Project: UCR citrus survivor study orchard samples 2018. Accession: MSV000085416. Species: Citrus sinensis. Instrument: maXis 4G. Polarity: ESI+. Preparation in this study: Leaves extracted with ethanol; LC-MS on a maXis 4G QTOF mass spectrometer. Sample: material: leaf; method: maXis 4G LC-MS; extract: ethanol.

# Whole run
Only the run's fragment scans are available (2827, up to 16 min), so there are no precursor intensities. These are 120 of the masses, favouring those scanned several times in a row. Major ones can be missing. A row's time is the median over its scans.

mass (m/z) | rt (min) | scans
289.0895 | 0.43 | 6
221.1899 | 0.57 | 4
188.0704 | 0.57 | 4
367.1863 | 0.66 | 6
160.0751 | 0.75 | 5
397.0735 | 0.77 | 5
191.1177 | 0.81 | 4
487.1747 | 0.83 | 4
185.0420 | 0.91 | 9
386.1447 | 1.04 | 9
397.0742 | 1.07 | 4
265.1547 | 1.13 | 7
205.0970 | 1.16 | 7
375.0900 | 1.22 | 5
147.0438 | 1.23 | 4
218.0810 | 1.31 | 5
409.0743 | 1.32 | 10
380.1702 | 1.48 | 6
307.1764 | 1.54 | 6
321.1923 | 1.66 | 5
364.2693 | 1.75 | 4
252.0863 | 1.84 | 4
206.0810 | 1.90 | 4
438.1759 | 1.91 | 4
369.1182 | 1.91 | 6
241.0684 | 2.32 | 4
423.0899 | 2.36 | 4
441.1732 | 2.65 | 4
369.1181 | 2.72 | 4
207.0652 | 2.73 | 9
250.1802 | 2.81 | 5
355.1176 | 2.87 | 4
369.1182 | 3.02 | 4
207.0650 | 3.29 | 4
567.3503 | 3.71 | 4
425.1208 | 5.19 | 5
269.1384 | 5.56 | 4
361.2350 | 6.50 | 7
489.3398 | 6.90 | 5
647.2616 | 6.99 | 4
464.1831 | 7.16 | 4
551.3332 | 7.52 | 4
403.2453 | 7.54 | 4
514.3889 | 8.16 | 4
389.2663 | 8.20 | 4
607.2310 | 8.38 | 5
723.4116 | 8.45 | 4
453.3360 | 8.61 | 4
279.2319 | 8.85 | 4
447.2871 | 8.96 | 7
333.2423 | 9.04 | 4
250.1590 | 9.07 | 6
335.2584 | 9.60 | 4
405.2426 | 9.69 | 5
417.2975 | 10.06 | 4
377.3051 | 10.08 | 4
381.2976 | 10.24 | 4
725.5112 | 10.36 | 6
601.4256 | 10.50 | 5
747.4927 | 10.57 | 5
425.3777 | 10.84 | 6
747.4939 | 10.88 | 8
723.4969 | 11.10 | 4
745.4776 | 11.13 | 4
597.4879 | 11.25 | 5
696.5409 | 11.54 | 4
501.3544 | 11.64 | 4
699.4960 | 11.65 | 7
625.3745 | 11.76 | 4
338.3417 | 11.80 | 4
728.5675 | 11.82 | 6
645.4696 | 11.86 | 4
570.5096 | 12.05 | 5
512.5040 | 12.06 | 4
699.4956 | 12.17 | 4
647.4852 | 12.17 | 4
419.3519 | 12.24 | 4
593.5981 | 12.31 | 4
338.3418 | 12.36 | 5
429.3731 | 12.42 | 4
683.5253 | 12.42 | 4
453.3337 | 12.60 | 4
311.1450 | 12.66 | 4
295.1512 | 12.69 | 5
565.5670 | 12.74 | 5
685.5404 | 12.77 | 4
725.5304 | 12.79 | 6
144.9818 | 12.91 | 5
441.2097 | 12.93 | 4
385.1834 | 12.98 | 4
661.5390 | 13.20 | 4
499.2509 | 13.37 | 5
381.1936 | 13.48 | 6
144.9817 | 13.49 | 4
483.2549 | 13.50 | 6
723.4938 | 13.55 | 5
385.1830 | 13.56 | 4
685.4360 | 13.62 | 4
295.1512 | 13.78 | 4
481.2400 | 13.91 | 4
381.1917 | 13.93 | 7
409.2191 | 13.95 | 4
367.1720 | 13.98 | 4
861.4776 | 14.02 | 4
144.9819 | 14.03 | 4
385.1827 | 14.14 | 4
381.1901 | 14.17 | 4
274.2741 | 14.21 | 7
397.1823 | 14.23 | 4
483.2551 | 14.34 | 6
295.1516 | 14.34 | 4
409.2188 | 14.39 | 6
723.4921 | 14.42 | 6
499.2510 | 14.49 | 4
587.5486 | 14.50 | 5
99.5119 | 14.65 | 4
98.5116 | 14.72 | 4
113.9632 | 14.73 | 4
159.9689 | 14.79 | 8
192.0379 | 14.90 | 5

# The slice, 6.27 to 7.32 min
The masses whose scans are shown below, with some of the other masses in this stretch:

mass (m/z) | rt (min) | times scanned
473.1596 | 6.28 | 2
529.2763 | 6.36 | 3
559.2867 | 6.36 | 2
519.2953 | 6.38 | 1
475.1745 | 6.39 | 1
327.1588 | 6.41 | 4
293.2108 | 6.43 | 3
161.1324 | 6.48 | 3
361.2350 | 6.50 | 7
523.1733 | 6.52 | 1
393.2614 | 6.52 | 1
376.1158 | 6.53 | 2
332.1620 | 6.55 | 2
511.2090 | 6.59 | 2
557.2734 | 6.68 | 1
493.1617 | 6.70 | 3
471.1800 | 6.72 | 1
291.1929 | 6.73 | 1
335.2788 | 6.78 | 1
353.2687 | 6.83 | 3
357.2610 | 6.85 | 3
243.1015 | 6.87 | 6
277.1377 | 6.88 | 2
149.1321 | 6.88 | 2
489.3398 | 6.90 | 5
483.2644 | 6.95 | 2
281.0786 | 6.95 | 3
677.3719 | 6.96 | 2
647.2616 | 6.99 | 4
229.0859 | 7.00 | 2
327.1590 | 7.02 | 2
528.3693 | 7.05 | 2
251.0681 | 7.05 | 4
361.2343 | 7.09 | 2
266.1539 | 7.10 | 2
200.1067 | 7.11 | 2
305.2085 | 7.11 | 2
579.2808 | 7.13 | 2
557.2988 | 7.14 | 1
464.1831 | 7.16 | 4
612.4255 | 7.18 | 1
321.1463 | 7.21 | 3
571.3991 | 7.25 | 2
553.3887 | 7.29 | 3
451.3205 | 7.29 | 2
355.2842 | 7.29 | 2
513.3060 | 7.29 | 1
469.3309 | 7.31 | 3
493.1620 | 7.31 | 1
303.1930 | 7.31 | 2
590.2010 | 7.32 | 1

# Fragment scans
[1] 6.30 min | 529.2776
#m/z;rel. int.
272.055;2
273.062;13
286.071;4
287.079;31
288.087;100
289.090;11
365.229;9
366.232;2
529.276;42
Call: Best ion formula, uncertain: C28H42NaO8+. A better scan would help confirm this.

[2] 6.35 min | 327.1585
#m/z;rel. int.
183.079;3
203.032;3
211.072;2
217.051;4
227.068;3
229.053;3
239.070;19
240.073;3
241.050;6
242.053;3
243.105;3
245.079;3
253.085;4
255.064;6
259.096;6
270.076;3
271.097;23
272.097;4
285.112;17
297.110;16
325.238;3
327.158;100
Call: Ion formula C20H23O4+; adduct and structure open. A better scan would help confirm this.

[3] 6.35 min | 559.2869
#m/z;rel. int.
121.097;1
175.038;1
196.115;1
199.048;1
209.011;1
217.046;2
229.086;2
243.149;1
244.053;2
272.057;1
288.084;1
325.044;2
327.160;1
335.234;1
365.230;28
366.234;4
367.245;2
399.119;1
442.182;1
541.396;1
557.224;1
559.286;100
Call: Best ion formula, uncertain: C29H44NaO9+. A better scan would help confirm this.
Fragment ions:
  559.286 = C29H44NaO9+ (precursor)
  367.245 = C19H36NaO5+ (loss of C10H8O4)
  229.086 = C14H13O3+
  217.046 = C10H10NaO4+
  175.038 = C10H7O3+
Ranked candidates for C29H44O9 [M+Na]+:
  CCC(C)C(=O)OC1CCC2(CO2)C2(COC(C)=O)C(OC(C)=O)CC(C)C(C)(C3CC4CCOC4O3)C12: 0.10
  Ajubractin C, CCC(C)C(=O)OC1CCC2C(C)(C3CC4CCOC4O3)C(C)CC(OC(C)=O)C2(COC(C)=O)C12CO2: 0.07
  something else: 0.83

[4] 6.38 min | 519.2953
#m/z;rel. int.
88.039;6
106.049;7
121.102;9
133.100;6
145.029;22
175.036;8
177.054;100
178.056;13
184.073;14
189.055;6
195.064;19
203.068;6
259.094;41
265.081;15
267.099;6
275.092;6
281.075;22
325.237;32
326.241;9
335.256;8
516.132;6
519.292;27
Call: Best ion formula, uncertain: C29H43O8+. A better scan would help confirm this.
Fragment ions:
  519.292 = C29H43O8+ (precursor)
  335.256 = C21H35O3+ (loss of C8H8O5)
  325.237 = C19H33O4+ (loss of C10H10O4)
  267.099 = C17H15O3+
  195.064 = C10H11O4+
  189.055 = C11H9O3+
  177.054 = C10H9O3+
  133.100 = C10H13+
  121.102 = C9H13+

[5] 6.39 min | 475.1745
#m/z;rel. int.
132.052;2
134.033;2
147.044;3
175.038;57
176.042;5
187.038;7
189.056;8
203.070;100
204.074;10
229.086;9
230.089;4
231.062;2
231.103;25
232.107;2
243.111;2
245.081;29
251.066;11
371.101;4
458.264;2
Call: Formula: undetermined. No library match.

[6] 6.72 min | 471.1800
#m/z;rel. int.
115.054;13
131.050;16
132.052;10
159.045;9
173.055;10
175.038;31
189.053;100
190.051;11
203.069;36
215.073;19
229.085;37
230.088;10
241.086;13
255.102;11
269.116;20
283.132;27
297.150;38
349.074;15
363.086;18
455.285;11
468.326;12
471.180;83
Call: Ion C29H27O6+, likely [M+H]+ of C29H26O6; structure open.
Fragment ions:
  471.180 = C29H27O6+ (precursor)
  363.086 = C21H15O6+ (loss of C8H12)
  283.132 = C18H19O3+ (loss of C11H8O3)
  269.116 = C17H17O3+
  241.086 = C15H13O3+
  229.085 = C14H13O3+
  203.069 = C12H11O3+
  189.053 = C11H9O3+
  175.038 = C10H7O3+
  115.054 = C9H7+

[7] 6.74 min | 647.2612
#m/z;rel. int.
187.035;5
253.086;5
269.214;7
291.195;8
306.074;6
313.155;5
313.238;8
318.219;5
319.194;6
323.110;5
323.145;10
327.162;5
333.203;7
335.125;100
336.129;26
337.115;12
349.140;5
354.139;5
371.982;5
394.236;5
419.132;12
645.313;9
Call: Best ion formula, uncertain: C38H40NaO8+.
Fragment ions:
  349.140 = C20H22NaO4+
  335.125 = C19H20NaO4+
  333.203 = C18H30NaO4+
  323.145 = C15H24NaO6+
  323.110 = C14H20NaO7+
  313.155 = C21H22NaO+
  291.195 = C18H27O3+
  187.035 = C9H8NaO3+

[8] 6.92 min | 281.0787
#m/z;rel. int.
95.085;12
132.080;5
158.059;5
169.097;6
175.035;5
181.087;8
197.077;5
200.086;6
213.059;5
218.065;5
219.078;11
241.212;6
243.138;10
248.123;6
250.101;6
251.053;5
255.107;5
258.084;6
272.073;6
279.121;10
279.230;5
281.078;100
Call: Best ion formula, uncertain: C15H14NaO4+. A better scan would help confirm this.

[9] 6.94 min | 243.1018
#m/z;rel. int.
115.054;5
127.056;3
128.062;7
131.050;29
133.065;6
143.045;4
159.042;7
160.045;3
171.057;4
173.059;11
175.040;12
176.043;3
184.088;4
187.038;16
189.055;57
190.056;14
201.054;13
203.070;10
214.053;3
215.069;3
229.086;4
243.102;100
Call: Ion formula C15H15O3+; adduct and structure open. A better scan would help confirm this.

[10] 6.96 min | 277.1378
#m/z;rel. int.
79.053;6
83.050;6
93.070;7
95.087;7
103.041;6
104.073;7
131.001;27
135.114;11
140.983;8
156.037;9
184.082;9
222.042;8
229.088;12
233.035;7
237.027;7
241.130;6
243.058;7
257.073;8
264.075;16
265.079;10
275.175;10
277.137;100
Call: Formula: undetermined. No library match.

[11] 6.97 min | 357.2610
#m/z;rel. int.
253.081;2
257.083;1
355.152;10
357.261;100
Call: Best ion formula, uncertain: C18H38NaO5+. Another ion of the same compound would help confirm this.

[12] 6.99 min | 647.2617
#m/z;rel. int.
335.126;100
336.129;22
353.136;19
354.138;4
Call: Ion formula C38H40NaO8+; adduct and structure open. Class: Coumarins and derivatives.
Fragment ions:
  335.126 = C21H19O4+

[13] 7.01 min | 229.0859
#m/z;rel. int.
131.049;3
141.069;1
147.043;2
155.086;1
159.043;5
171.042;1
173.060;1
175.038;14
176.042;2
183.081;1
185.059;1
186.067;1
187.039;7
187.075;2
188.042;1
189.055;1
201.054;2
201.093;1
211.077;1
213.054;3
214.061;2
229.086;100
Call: Ion formula C14H13O3+; adduct and structure open. Class: Coumarins and derivatives.
Fragment ions:
  229.086 = C14H13O3+ (precursor)
  213.054 = C13H9O3+ (loss of CH4)
  201.054 = C12H9O3+ (loss of C2H4)
  187.075 = C12H11O2+ (loss of C2H2O)
  187.039 = C11H7O3+ (loss of C3H6)
  185.059 = C12H9O2+ (loss of C2H4O)
  183.081 = C13H11O+ (loss of CH2O2)
  175.038 = C10H7O3+ (loss of C4H6)
  173.060 = C11H9O2+ (loss of C3H4O)
  159.043 = C10H7O2+ (loss of C4H6O)
  155.086 = C12H11+ (loss of C2H2O3)
  147.043 = C9H7O2+ (loss of C5H6O)
  141.069 = C11H9+ (loss of C3H4O3)
  131.049 = C9H7O+ (loss of C5H6O2)

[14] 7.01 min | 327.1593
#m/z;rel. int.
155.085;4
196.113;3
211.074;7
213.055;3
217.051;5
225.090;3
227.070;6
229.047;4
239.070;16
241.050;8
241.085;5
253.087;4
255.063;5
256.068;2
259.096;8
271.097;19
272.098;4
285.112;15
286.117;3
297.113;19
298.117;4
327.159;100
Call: Ion C20H23O4+, likely [M+H]+ of C20H22O4; structure open.
Fragment ions:
  327.159 = C20H23O4+ (precursor)
  285.112 = C17H17O4+ (loss of C3H6)
  271.097 = C16H15O4+ (loss of C4H8)
  259.096 = C15H15O4+ (loss of C5H8)
  255.063 = C15H11O4+ (loss of C5H12)
  241.085 = C15H13O3+ (loss of C5H10O)
  239.070 = C15H11O3+ (loss of C5H12O)
  227.070 = C14H11O3+ (loss of C6H12O)
  225.090 = C15H13O2+ (loss of C5H10O2)
  213.055 = C13H9O3+ (loss of C7H14O)
  211.074 = C14H11O2+ (loss of C6H12O2)
  155.085 = C12H11+ (loss of C8H12O4)
Ranked candidates for C20H22O4 [M+H]+:
  Dentatin, C=CC(C)(C)c1c2c(c(OC)c3ccc(=O)oc13)C=CC(C)(C)O2: 0.29
  C=CC(C)(C)c1c(OC)c2c(c3ccc(=O)oc13)OC(C)(C)C=C2: 0.17
  something else: 0.54

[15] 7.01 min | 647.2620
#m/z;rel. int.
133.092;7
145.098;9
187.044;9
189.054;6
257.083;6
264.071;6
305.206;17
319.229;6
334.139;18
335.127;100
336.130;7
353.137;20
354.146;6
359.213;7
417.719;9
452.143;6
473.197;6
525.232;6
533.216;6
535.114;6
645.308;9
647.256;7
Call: Best ion formula, uncertain: C38H40NaO8+.
Fragment ions:
  647.256 = C38H40NaO8+ (precursor)
  533.216 = C31H33O8+ (loss of C7H7Na)
  353.137 = C21H21O5+
  335.127 = C21H19O4+
  189.054 = C11H9O3+
  187.044 = C4H11O8+

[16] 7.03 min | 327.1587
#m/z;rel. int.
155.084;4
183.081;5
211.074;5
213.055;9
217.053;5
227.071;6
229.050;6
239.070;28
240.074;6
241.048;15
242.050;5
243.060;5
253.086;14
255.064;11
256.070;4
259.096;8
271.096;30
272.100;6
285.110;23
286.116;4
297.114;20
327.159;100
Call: Ion C20H23O4+, likely [M+H]+ of C20H22O4; structure open.
Fragment ions:
  327.159 = C20H23O4+ (precursor)
  285.110 = C17H17O4+ (loss of C3H6)
  271.096 = C16H15O4+ (loss of C4H8)
  259.096 = C15H15O4+ (loss of C5H8)
  255.064 = C15H11O4+ (loss of C5H12)
  253.086 = C16H13O3+ (loss of C4H10O)
  241.048 = C14H9O4+ (loss of C6H14)
  239.070 = C15H11O3+ (loss of C5H12O)
  213.055 = C13H9O3+ (loss of C7H14O)
  211.074 = C14H11O2+ (loss of C6H12O2)
Ranked candidates for C20H22O4 [M+H]+:
  Dentatin, C=CC(C)(C)c1c2c(c(OC)c3ccc(=O)oc13)C=CC(C)(C)O2: 0.29
  C=CC(C)(C)c1c(OC)c2c(c3ccc(=O)oc13)OC(C)(C)C=C2: 0.17
  something else: 0.54

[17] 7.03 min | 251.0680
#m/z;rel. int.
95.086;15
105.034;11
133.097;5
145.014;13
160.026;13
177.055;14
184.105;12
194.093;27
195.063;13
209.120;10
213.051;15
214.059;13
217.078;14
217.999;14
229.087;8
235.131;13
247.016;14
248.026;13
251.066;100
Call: Ion formula C14H12NaO3+; adduct and structure open. Another ion of the same compound would help confirm this.

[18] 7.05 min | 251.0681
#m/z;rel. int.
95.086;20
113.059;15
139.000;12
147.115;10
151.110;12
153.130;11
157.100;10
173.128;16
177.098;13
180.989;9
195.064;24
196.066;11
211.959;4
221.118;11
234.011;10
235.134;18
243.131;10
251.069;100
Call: Formula: undetermined. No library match.

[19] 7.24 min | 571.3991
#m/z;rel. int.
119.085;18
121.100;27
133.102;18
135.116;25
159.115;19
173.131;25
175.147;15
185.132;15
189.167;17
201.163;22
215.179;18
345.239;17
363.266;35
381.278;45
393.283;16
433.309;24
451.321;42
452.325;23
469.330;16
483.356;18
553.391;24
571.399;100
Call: Ion formula C35H55O6+; adduct and structure open.
Fragment ions:
  571.399 = C35H55O6+ (precursor)
  469.330 = C30H45O4+ (loss of C5H10O2)
  452.325 = C30H44O3+•
  451.321 = C30H43O3+ (loss of C5H12O3)
  381.278 = C26H37O2+ (loss of C9H18O4)
  363.266 = C26H35O+
  215.179 = C16H23+
  201.163 = C15H21+
  185.132 = C14H17+
  175.147 = C13H19+
  135.116 = C10H15+
  121.100 = C9H13+
  119.085 = C9H11+
Ranked candidates for C35H56O7 [M+H-H2O]+:
  CC(C)CC(=O)OC1CCC2(C)C(CC(O)C3(C)C2CCC24CC23CCC4C2CC(C3OC3(C)CO)OC2O)C1(C)C: 0.10
  something else: 0.90

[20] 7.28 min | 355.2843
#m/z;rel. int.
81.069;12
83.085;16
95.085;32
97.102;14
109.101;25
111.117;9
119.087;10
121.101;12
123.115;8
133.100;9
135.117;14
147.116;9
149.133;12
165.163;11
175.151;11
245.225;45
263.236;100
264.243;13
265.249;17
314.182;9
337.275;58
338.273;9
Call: C21H38O4, seen as [M+H]+: MG 18:2. Compound class: monoacylglycerol.
Fragment ions:
  263.236 = C18H31O+ (loss of C3H8O3)
  245.225 = C18H29+
  165.163 = C12H21+ (loss of C9H18O4)
  149.133 = C11H17+
  147.116 = C11H15+
  135.117 = C10H15+
  133.100 = C10H13+
  121.101 = C9H13+
  111.117 = C8H15+
  109.101 = C8H13+
  95.085 = C7H11+
  83.085 = C6H11+
  81.069 = C6H9+

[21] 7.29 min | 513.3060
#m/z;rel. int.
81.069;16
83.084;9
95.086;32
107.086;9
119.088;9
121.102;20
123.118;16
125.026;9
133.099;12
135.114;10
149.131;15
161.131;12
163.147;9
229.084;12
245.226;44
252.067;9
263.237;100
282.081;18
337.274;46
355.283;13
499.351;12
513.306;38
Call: Best ion formula, uncertain: C27H45O9+.
Fragment ions:
  513.306 = C27H45O9+ (precursor)
  355.283 = C21H39O4+ (loss of C6H6O5)
  337.274 = C21H37O3+ (loss of C6H8O6)
  263.237 = C18H31O+
  245.226 = C18H29+
  229.084 = C14H13O3+
  163.147 = C12H19+
  161.131 = C12H17+
  95.086 = C7H11+
  81.069 = C6H9+

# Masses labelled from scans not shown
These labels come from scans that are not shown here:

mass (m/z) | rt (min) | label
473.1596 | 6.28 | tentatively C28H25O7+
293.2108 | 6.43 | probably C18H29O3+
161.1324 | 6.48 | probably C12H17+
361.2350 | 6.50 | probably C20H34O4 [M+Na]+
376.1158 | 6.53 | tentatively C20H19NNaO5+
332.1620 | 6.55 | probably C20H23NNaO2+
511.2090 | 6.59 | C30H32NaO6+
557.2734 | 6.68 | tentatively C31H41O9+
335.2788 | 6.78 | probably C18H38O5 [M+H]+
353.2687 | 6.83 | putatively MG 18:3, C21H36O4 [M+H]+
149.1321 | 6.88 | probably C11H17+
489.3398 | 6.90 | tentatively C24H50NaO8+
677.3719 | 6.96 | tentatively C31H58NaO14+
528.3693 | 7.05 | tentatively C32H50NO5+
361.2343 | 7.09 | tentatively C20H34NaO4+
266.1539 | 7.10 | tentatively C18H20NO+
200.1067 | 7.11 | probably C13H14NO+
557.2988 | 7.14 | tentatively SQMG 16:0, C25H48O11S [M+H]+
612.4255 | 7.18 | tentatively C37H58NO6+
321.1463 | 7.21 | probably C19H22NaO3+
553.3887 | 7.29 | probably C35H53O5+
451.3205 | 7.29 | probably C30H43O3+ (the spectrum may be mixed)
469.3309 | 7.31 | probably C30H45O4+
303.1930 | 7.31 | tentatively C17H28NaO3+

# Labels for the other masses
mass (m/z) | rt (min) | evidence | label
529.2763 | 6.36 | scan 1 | tentatively C28H42NaO8+
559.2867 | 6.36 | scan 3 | tentatively C29H44NaO9+
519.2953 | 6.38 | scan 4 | tentatively C29H43O8+
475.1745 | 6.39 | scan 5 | unknown
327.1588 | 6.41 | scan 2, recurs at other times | probably C20H23O4+ (perhaps background, or a peak's tail)
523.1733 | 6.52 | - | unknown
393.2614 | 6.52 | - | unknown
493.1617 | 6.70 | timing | probably [M+Na]+ of the molecule that gives 471.1800 (C29H26O6)
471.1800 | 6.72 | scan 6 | probably C29H26O6 [M+H]+
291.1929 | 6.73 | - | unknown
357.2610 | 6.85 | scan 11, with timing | probably [M+Na]+ of the molecule that gives 335.2788 (C18H38O5)
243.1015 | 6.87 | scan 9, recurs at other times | probably C15H15O3+ (perhaps background, or a peak's tail)
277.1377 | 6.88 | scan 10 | unknown
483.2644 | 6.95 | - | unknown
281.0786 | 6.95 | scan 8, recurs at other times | tentatively C15H14NaO4+ (perhaps background, or a peak's tail)
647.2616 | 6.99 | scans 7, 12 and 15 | tentatively C38H40NaO8+
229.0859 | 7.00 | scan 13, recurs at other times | C14H13O3+ (perhaps background, or a peak's tail)
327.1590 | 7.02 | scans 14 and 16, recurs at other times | probably C20H22O4 [M+H]+ (perhaps background, or a peak's tail)
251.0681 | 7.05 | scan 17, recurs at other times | probably C14H12NaO3+ (perhaps background, or a peak's tail)
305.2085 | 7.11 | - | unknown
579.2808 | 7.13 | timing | probably [M+Na]+ of the molecule that gives 557.2988 (tentatively SQMG 16:0)
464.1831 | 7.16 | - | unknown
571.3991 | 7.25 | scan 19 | C35H55O6+
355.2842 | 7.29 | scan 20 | putatively MG 18:2, C21H38O4 [M+H]+
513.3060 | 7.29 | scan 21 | tentatively C27H45O9+
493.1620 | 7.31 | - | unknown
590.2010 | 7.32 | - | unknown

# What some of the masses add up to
- At 6.72 min, 2 masses probably come from one molecule, C29H26O6: 471.1800 [M+H]+ and 493.1617 [M+Na]+.
- At 6.78 min, 2 masses probably come from one molecule, C18H38O5: 335.2788 [M+H]+ and 357.2610 [M+Na]+.
- At 7.14 min, 2 masses probably come from one molecule, tentatively SQMG 16:0 (C25H48O11S): 557.2988 [M+H]+ and 579.2808 [M+Na]+.